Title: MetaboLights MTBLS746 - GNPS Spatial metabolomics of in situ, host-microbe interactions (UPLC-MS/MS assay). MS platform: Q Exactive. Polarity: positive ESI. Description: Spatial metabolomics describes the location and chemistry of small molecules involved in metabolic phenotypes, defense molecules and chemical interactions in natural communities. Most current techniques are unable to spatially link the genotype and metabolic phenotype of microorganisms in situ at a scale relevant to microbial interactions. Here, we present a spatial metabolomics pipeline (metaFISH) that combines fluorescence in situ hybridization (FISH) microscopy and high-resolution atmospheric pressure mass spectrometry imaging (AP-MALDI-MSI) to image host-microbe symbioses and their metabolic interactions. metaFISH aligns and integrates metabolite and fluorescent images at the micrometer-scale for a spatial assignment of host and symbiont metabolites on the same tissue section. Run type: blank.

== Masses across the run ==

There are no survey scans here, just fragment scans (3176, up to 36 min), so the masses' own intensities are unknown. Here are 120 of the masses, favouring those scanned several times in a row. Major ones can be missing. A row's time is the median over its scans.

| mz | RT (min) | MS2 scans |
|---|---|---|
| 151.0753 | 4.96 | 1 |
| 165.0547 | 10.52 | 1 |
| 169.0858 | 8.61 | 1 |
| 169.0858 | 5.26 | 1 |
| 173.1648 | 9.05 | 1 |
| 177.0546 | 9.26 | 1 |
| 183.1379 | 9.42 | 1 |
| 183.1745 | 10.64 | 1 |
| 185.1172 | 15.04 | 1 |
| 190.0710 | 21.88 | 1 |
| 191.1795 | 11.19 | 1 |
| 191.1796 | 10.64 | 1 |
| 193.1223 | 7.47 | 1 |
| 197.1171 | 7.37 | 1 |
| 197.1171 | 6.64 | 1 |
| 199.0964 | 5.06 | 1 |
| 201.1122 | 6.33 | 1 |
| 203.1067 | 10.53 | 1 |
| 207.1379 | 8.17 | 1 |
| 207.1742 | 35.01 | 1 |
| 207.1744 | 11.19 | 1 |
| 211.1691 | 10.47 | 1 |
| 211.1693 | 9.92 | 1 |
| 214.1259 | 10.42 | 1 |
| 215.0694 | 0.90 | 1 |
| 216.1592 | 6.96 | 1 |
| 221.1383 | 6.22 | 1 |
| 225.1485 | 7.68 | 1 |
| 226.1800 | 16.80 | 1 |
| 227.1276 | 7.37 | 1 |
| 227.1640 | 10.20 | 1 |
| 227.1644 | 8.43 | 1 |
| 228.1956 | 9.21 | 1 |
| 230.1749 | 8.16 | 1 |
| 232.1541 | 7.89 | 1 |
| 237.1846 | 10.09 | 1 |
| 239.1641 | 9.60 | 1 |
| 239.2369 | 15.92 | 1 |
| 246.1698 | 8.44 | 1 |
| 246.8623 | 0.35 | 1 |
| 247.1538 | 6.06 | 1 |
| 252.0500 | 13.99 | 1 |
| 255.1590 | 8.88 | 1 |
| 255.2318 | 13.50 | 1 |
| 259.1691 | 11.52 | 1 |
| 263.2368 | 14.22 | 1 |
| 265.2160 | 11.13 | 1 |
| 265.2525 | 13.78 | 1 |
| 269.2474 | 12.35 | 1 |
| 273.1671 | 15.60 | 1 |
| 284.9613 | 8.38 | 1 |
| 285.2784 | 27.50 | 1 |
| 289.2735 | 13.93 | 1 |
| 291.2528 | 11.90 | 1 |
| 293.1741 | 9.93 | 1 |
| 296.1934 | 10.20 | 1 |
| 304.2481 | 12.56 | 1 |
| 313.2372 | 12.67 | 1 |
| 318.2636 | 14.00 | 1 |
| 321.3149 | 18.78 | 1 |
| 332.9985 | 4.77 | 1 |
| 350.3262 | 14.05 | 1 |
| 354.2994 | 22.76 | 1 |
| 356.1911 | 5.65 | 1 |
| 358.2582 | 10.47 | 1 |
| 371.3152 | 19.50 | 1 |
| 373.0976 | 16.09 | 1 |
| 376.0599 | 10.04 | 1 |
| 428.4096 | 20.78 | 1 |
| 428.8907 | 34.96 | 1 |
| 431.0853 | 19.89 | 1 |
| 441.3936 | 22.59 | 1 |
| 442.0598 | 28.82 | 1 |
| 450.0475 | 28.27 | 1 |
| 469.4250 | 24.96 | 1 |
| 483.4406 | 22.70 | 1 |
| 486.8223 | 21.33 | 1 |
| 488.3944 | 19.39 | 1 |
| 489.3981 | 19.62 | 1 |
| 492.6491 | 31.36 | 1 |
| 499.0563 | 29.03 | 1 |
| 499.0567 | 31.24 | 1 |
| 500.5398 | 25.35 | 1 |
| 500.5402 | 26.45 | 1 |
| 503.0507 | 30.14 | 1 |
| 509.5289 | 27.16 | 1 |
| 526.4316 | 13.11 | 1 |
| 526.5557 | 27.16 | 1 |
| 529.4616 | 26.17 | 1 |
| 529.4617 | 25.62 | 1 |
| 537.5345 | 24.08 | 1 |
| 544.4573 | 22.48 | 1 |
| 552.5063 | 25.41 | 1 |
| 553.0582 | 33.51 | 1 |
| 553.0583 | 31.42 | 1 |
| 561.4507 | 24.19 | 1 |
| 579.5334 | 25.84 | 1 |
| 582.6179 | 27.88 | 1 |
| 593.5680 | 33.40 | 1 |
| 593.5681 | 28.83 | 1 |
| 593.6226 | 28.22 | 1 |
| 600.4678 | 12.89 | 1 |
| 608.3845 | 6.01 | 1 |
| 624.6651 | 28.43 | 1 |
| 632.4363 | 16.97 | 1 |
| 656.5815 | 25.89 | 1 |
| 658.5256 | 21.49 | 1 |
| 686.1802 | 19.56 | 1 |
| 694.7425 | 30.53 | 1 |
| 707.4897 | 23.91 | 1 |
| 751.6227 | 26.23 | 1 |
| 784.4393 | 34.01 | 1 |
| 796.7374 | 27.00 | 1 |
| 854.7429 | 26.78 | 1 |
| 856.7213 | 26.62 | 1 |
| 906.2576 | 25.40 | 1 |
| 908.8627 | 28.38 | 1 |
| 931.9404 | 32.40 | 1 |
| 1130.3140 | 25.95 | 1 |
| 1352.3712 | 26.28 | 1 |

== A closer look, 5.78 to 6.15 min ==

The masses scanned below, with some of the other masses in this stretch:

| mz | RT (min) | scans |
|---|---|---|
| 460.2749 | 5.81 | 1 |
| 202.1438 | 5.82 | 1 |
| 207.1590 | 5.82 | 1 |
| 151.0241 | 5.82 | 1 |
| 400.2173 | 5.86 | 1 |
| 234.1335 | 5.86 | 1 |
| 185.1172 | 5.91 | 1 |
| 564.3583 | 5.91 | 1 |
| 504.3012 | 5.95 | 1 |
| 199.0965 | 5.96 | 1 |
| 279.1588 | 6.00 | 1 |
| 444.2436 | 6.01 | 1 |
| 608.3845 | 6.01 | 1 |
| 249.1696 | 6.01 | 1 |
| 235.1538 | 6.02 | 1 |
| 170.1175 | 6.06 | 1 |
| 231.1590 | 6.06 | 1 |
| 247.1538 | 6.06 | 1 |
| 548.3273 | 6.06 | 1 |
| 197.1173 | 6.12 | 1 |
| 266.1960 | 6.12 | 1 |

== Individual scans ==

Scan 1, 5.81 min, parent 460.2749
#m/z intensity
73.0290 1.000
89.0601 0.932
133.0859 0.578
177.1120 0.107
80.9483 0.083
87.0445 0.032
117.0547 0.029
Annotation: Ion C19H42NO11+, likely [M+NH4]+ of C19H38O11; structure open. Confidence 0.96. Class: Carboxylic acids and derivatives.
Ranked candidates for C19H38O11 [M+NH4]+:
  O=COCCOCCOCCOCCOCCOCCOCCOCCOCCO (in silico): 0.21
  something else: 0.79
Peak assignments:
  177.1120 = C8H17O4+
  133.0859 = C6H13O3+
  89.0601 = C4H9O2+
  73.0290 = C3H5O2+

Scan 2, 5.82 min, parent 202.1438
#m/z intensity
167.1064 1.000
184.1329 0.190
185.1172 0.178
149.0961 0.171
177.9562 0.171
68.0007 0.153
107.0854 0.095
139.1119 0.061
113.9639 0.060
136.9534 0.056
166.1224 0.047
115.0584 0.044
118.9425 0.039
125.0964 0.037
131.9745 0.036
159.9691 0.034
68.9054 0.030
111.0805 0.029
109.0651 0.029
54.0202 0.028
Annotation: Composition C10H20NO3+; not identified further. Confidence 0.98.
Peak assignments:
  185.1172 = C10H17O3+ (loss of NH3)
  184.1329 = C10H18NO2+ (loss of H2O)
  167.1064 = C10H15O2+ (loss of H2O + NH3)
  166.1224 = C10H16NO+ (loss of 2 H2O)
  149.0961 = C10H13O+ (loss of 2 H2O + NH3)
  139.1119 = C9H15O+ (loss of CH5NO2)
  107.0854 = C8H11+

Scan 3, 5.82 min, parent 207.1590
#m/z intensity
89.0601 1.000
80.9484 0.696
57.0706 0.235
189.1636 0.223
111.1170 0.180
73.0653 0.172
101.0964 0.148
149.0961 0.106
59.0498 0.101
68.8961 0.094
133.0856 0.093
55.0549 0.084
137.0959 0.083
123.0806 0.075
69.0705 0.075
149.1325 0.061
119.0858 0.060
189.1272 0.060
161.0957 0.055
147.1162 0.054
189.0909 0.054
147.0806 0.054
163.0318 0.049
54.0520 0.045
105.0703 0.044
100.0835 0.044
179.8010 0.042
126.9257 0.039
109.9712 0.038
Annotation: Likely Triethylene glycol monobutyl ether, CCCCOCCOCCOCCO or a close isomer (C10H22O4, [M+H]+). Confidence 0.71.
Ranked candidates for C10H22O4 [M+H]+:
  Triethylene glycol monobutyl ether, CCCCOCCOCCOCCO: 0.17
  something else: 0.83
Peak assignments:
  137.0959 = C9H13O+
  133.0856 = C6H13O3+ (loss of C4H10O)
  123.0806 = C8H11O+
  119.0858 = C9H11+
  111.1170 = C8H15+
  105.0703 = C8H9+
  101.0964 = C6H13O+
  89.0601 = C4H9O2+
  73.0653 = C4H9O+
  69.0705 = C5H9+
  59.0498 = C3H7O+
  57.0706 = C4H9+
  55.0549 = C4H7+

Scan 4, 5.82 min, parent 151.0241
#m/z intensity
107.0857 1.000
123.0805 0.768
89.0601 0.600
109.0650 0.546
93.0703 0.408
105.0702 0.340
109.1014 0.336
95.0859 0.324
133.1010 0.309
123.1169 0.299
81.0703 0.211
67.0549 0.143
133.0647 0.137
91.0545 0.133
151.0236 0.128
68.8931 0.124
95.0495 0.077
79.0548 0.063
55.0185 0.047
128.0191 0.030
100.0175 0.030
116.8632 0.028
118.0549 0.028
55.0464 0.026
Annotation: Formula: undetermined. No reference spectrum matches.

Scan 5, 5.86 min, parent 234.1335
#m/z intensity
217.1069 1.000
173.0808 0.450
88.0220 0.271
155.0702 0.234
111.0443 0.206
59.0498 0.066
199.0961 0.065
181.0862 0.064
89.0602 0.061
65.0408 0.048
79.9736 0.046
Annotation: Composition C10H20NO5+; not identified further. Confidence 1.00.
Peak assignments:
  217.1069 = C10H17O5+ (loss of NH3)
  199.0961 = C10H15O4+ (loss of H2O + NH3)
  181.0862 = C10H13O3+ (loss of 2 H2O + NH3)
  173.0808 = C8H13O4+ (loss of C2H7NO)
  155.0702 = C8H11O3+
  111.0443 = C6H7O2+
  89.0602 = C4H9O2+
  59.0498 = C3H7O+

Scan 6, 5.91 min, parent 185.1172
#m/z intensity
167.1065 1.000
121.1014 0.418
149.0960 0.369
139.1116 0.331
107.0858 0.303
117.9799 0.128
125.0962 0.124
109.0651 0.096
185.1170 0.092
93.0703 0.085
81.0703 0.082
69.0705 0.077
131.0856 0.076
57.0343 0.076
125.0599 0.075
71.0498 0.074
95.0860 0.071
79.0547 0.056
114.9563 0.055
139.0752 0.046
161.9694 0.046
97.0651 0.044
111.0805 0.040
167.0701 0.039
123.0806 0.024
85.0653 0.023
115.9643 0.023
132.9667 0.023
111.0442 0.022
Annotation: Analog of Loliolide (CC1(C)CC(O)CC2(C)OC(=O)C=C12); mass difference -12.0000, -C. (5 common, 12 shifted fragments) Likely C10H16O3, observed as [M+H]+. The scaffold is a hypothesis.
Peak assignments:
  185.1170 = precursor
  167.1065 = C10H15O2+ (loss of H2O)
  149.0960 = C10H13O+ (loss of 2 H2O)
  139.1116 = C9H15O+ (loss of CH2O2)
  139.0752 = C8H11O2+ (loss of C2H6O)
  131.0856 = C10H11+ (loss of 3 H2O)
  125.0962 = C8H13O+ (loss of C2H4O2)
  125.0599 = C7H9O2+ (loss of C3H8O)
  123.0806 = C8H11O+ (loss of C2H6O2)
  121.1014 = C9H13+ (loss of CH2O2 + H2O)
  111.0805 = C7H11O+ (loss of C3H6O2)
  111.0442 = C6H7O2+ (loss of C4H10O)
  109.0651 = C7H9O+ (loss of C3H8O2)
  107.0858 = C8H11+ (loss of C2H6O3)
  97.0651 = C6H9O+ (loss of C4H8O2)
  95.0860 = C7H11+ (loss of C3H6O3)
  93.0703 = C7H9+ (loss of C3H8O3)
  81.0703 = C6H9+
  79.0547 = C6H7+
  71.0498 = C4H7O+
  69.0705 = C5H9+

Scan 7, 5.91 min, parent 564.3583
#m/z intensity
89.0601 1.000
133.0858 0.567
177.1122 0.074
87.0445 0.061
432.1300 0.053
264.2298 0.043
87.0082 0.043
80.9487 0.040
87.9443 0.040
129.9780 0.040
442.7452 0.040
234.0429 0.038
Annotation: [M+NH4]+ of C24H50O13: dodecaethylene glycol, OCCOCCOCCOCCOCCOCCOCCOCCOCCOCCOCCOCCO. Confidence 0.95. Class: Organooxygen compounds.
Ranked candidates for C24H50O13 [M+NH4]+:
  dodecaethylene glycol, OCCOCCOCCOCCOCCOCCOCCOCCOCCOCCOCCOCCO: 0.95
  something else: 0.05
Peak assignments:
  177.1122 = C8H17O4+
  133.0858 = C6H13O3+
  89.0601 = C4H9O2+
  87.0445 = C4H7O2+
  87.0082 = C3H3O3+

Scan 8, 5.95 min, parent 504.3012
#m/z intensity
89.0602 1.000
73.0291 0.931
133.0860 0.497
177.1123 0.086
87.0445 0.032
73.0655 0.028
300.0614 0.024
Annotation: Ion C21H46NO12+, likely [M+NH4]+ of C21H42O12; structure open. Confidence 0.93. Class: Carboxylic acids and derivatives.
Peak assignments:
  177.1123 = C8H17O4+
  133.0860 = C6H13O3+
  89.0602 = C4H9O2+
  73.0291 = C3H5O2+

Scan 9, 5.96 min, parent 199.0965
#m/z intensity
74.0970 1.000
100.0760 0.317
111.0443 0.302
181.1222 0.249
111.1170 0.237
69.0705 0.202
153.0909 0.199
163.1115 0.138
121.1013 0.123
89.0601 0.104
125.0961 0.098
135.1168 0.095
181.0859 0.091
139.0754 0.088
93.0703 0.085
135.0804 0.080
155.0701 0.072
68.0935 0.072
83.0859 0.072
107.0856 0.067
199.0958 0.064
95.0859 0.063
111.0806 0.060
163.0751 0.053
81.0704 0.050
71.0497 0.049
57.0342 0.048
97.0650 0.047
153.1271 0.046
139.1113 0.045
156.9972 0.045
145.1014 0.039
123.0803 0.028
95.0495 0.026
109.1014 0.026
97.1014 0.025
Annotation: Ion C10H15O4+, likely [M+H]+ of C10H14O4; structure open.

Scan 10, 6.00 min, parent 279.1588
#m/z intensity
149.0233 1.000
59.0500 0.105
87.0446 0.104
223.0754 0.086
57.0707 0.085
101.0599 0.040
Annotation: Ion C16H23O4+, likely [M+H]+ of C16H22O4; structure open. Confidence 0.95.
Peak assignments:
  149.0233 = C8H5O3+
  101.0599 = C5H9O2+
  87.0446 = C4H7O2+
  59.0500 = C3H7O+
  57.0707 = C4H9+

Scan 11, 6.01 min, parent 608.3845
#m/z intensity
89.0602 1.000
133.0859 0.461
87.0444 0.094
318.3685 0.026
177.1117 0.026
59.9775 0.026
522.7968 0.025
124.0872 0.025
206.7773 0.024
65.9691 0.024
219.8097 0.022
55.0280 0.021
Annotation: [M+NH4]+ of C26H54O14: HO-PEG13-OH, OCCOCCOCCOCCOCCOCCOCCOCCOCCOCCOCCOCCOCCO. Confidence 0.96.
Ranked candidates for C26H54O14 [M+NH4]+:
  HO-PEG13-OH, OCCOCCOCCOCCOCCOCCOCCOCCOCCOCCOCCOCCOCCO: 0.96
  something else: 0.04
Peak assignments:
  133.0859 = C6H13O3+
  89.0602 = C4H9O2+
  87.0444 = C4H7O2+

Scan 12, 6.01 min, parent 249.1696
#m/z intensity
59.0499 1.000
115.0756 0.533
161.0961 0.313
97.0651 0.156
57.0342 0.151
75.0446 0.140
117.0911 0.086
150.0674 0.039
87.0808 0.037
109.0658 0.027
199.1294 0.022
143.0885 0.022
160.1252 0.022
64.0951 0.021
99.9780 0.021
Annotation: Ion C12H25O5+, likely [M+H]+ of C12H24O5; structure open. Confidence 0.97.
Peak assignments:
  161.0961 = C11H13O+
  117.0911 = C6H13O2+
  115.0756 = C6H11O2+
  97.0651 = C6H9O+
  75.0446 = C3H7O2+
  59.0499 = C3H7O+
  57.0342 = C3H5O+

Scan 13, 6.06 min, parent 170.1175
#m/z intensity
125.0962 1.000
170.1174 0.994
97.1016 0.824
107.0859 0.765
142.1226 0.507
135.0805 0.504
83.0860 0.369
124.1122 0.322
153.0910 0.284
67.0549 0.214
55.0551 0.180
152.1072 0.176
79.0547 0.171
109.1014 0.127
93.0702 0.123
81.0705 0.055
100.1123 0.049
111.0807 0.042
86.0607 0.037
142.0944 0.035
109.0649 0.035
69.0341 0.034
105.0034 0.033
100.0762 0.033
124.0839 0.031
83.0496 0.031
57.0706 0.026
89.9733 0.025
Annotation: Composition C9H16NO2+; not identified further. Confidence 1.00.
Ranked candidates for C9H17NO3 [M+H-H2O]+:
  9-amino-9-oxononanoic acid, NC(=O)CCCCCCCC(=O)O: 0.10
  something else: 0.90
Peak assignments:
  170.1174 = precursor
  153.0910 = C9H13O2+ (loss of NH3)
  152.1072 = C9H14NO+ (loss of H2O)
  142.1226 = C8H16NO+ (loss of CO)
  135.0805 = C9H11O+ (loss of H2O + NH3)
  125.0962 = C8H13O+ (loss of CH3NO)
  124.1122 = C8H14N+ (loss of CH2O2)
  111.0807 = C7H11O+ (loss of C2H5NO)
  109.1014 = C8H13+ (loss of CH3NO2)
  107.0859 = C8H11+ (loss of CH5NO2)
  100.1123 = C6H14N+ (loss of C3H2O2)
  97.1016 = C7H13+ (loss of C2H3NO2)
  93.0702 = C7H9+ (loss of C2H7NO2)
  83.0860 = C6H11+ (loss of C3H5NO2)
  81.0705 = C6H9+ (loss of C3H7NO2)
  79.0547 = C6H7+ (loss of C3H9NO2)
  67.0549 = C5H7+
  55.0551 = C4H7+

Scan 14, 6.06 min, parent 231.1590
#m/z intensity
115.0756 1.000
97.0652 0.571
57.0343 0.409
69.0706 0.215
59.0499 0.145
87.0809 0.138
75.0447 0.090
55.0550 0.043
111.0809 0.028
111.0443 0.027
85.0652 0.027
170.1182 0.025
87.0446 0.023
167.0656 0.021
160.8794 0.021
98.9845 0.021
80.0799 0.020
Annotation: Composition C12H23O4+; not identified further. Confidence 0.99.
Peak assignments:
  115.0756 = C6H11O2+
  97.0652 = C6H9O+
  87.0809 = C5H11O+
  75.0447 = C3H7O2+
  69.0706 = C5H9+
  59.0499 = C3H7O+
  57.0343 = C3H5O+
  55.0550 = C4H7+

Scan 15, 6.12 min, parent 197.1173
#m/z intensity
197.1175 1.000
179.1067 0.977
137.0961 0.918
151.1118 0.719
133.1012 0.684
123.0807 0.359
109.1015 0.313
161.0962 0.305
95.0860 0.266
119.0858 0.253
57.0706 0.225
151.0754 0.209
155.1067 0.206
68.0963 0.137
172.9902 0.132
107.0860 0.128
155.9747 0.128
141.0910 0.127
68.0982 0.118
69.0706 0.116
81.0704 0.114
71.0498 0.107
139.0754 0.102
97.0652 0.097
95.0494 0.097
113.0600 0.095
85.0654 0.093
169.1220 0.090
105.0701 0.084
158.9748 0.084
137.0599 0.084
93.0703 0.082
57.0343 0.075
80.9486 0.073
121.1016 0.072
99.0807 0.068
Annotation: Composition C11H17O3+; not identified further. Confidence 1.00.
Ranked candidates for C11H16O3 [M+H]+:
  Loliolide, CC1(C)CC(O)CC2(C)OC(=O)C=C12: 0.18
  something else: 0.82
Peak assignments:
  197.1175 = precursor
  179.1067 = C11H15O2+ (loss of H2O)
  169.1220 = C10H17O2+ (loss of CO)
  161.0962 = C11H13O+ (loss of 2 H2O)
  155.1067 = C9H15O2+ (loss of C2H2O)
  151.1118 = C10H15O+ (loss of CH2O2)
  151.0754 = C9H11O2+ (loss of C2H6O)
  141.0910 = C8H13O2+ (loss of C3H4O)
  139.0754 = C8H11O2+ (loss of C3H6O)
  137.0961 = C9H13O+ (loss of C2H4O2)
  137.0599 = C8H9O2+ (loss of C3H8O)
  133.1012 = C10H13+ (loss of CH2O2 + H2O)
  123.0807 = C8H11O+ (loss of C3H6O2)
  121.1016 = C9H13+ (loss of C2H4O3)
  119.0858 = C9H11+ (loss of C2H6O3)
  113.0600 = C6H9O2+ (loss of C5H8O)
  109.1015 = C8H13+ (loss of C3H4O3)
  107.0860 = C8H11+ (loss of C3H6O3)
  105.0701 = C8H9+ (loss of C3H8O3)
  99.0807 = C6H11O+ (loss of C5H6O2)
  97.0652 = C6H9O+
  95.0860 = C7H11+
  95.0494 = C6H7O+
  93.0703 = C7H9+
  85.0654 = C5H9O+
  81.0704 = C6H9+
  71.0498 = C4H7O+
  69.0706 = C5H9+
  57.0706 = C4H9+
  57.0343 = C3H5O+

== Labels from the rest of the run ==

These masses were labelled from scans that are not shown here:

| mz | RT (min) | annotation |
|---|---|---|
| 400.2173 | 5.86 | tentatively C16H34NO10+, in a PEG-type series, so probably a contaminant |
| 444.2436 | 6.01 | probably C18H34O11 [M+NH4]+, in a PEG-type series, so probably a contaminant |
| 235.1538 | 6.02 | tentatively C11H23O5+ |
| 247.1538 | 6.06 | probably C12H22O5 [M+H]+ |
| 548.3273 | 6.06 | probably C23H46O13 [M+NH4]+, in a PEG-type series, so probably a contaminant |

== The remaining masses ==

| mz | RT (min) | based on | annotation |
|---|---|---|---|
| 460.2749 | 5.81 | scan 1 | probably C19H38O11 [M+NH4]+, in a PEG-type series, so probably a contaminant |
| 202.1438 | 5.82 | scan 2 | C10H20NO3+ |
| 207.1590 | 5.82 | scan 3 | likely Triethylene glycol monobutyl ether or an isomer, C10H22O4 [M+H]+, usually a lab contaminant |
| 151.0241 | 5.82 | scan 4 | unlabelled |
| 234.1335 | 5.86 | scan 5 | C10H20NO5+ |
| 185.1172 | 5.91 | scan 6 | probably C10H16O3 [M+H]+ |
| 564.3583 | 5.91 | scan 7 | dodecaethylene glycol, C24H50O13 [M+NH4]+, usually a lab contaminant |
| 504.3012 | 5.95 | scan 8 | probably C21H42O12 [M+NH4]+, in a PEG-type series, so probably a contaminant |
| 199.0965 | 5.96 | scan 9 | probably C10H14O4 [M+H]+ |
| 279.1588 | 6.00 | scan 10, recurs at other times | probably C16H22O4 [M+H]+ (perhaps background, or a peak's tail) |
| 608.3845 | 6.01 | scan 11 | HO-PEG13-OH, C26H54O14 [M+NH4]+, usually a lab contaminant |
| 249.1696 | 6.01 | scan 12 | probably C12H24O5 [M+H]+ |
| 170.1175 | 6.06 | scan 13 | C9H16NO2+ |
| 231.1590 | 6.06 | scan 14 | C12H23O4+ |
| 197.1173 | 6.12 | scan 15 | C11H17O3+ |
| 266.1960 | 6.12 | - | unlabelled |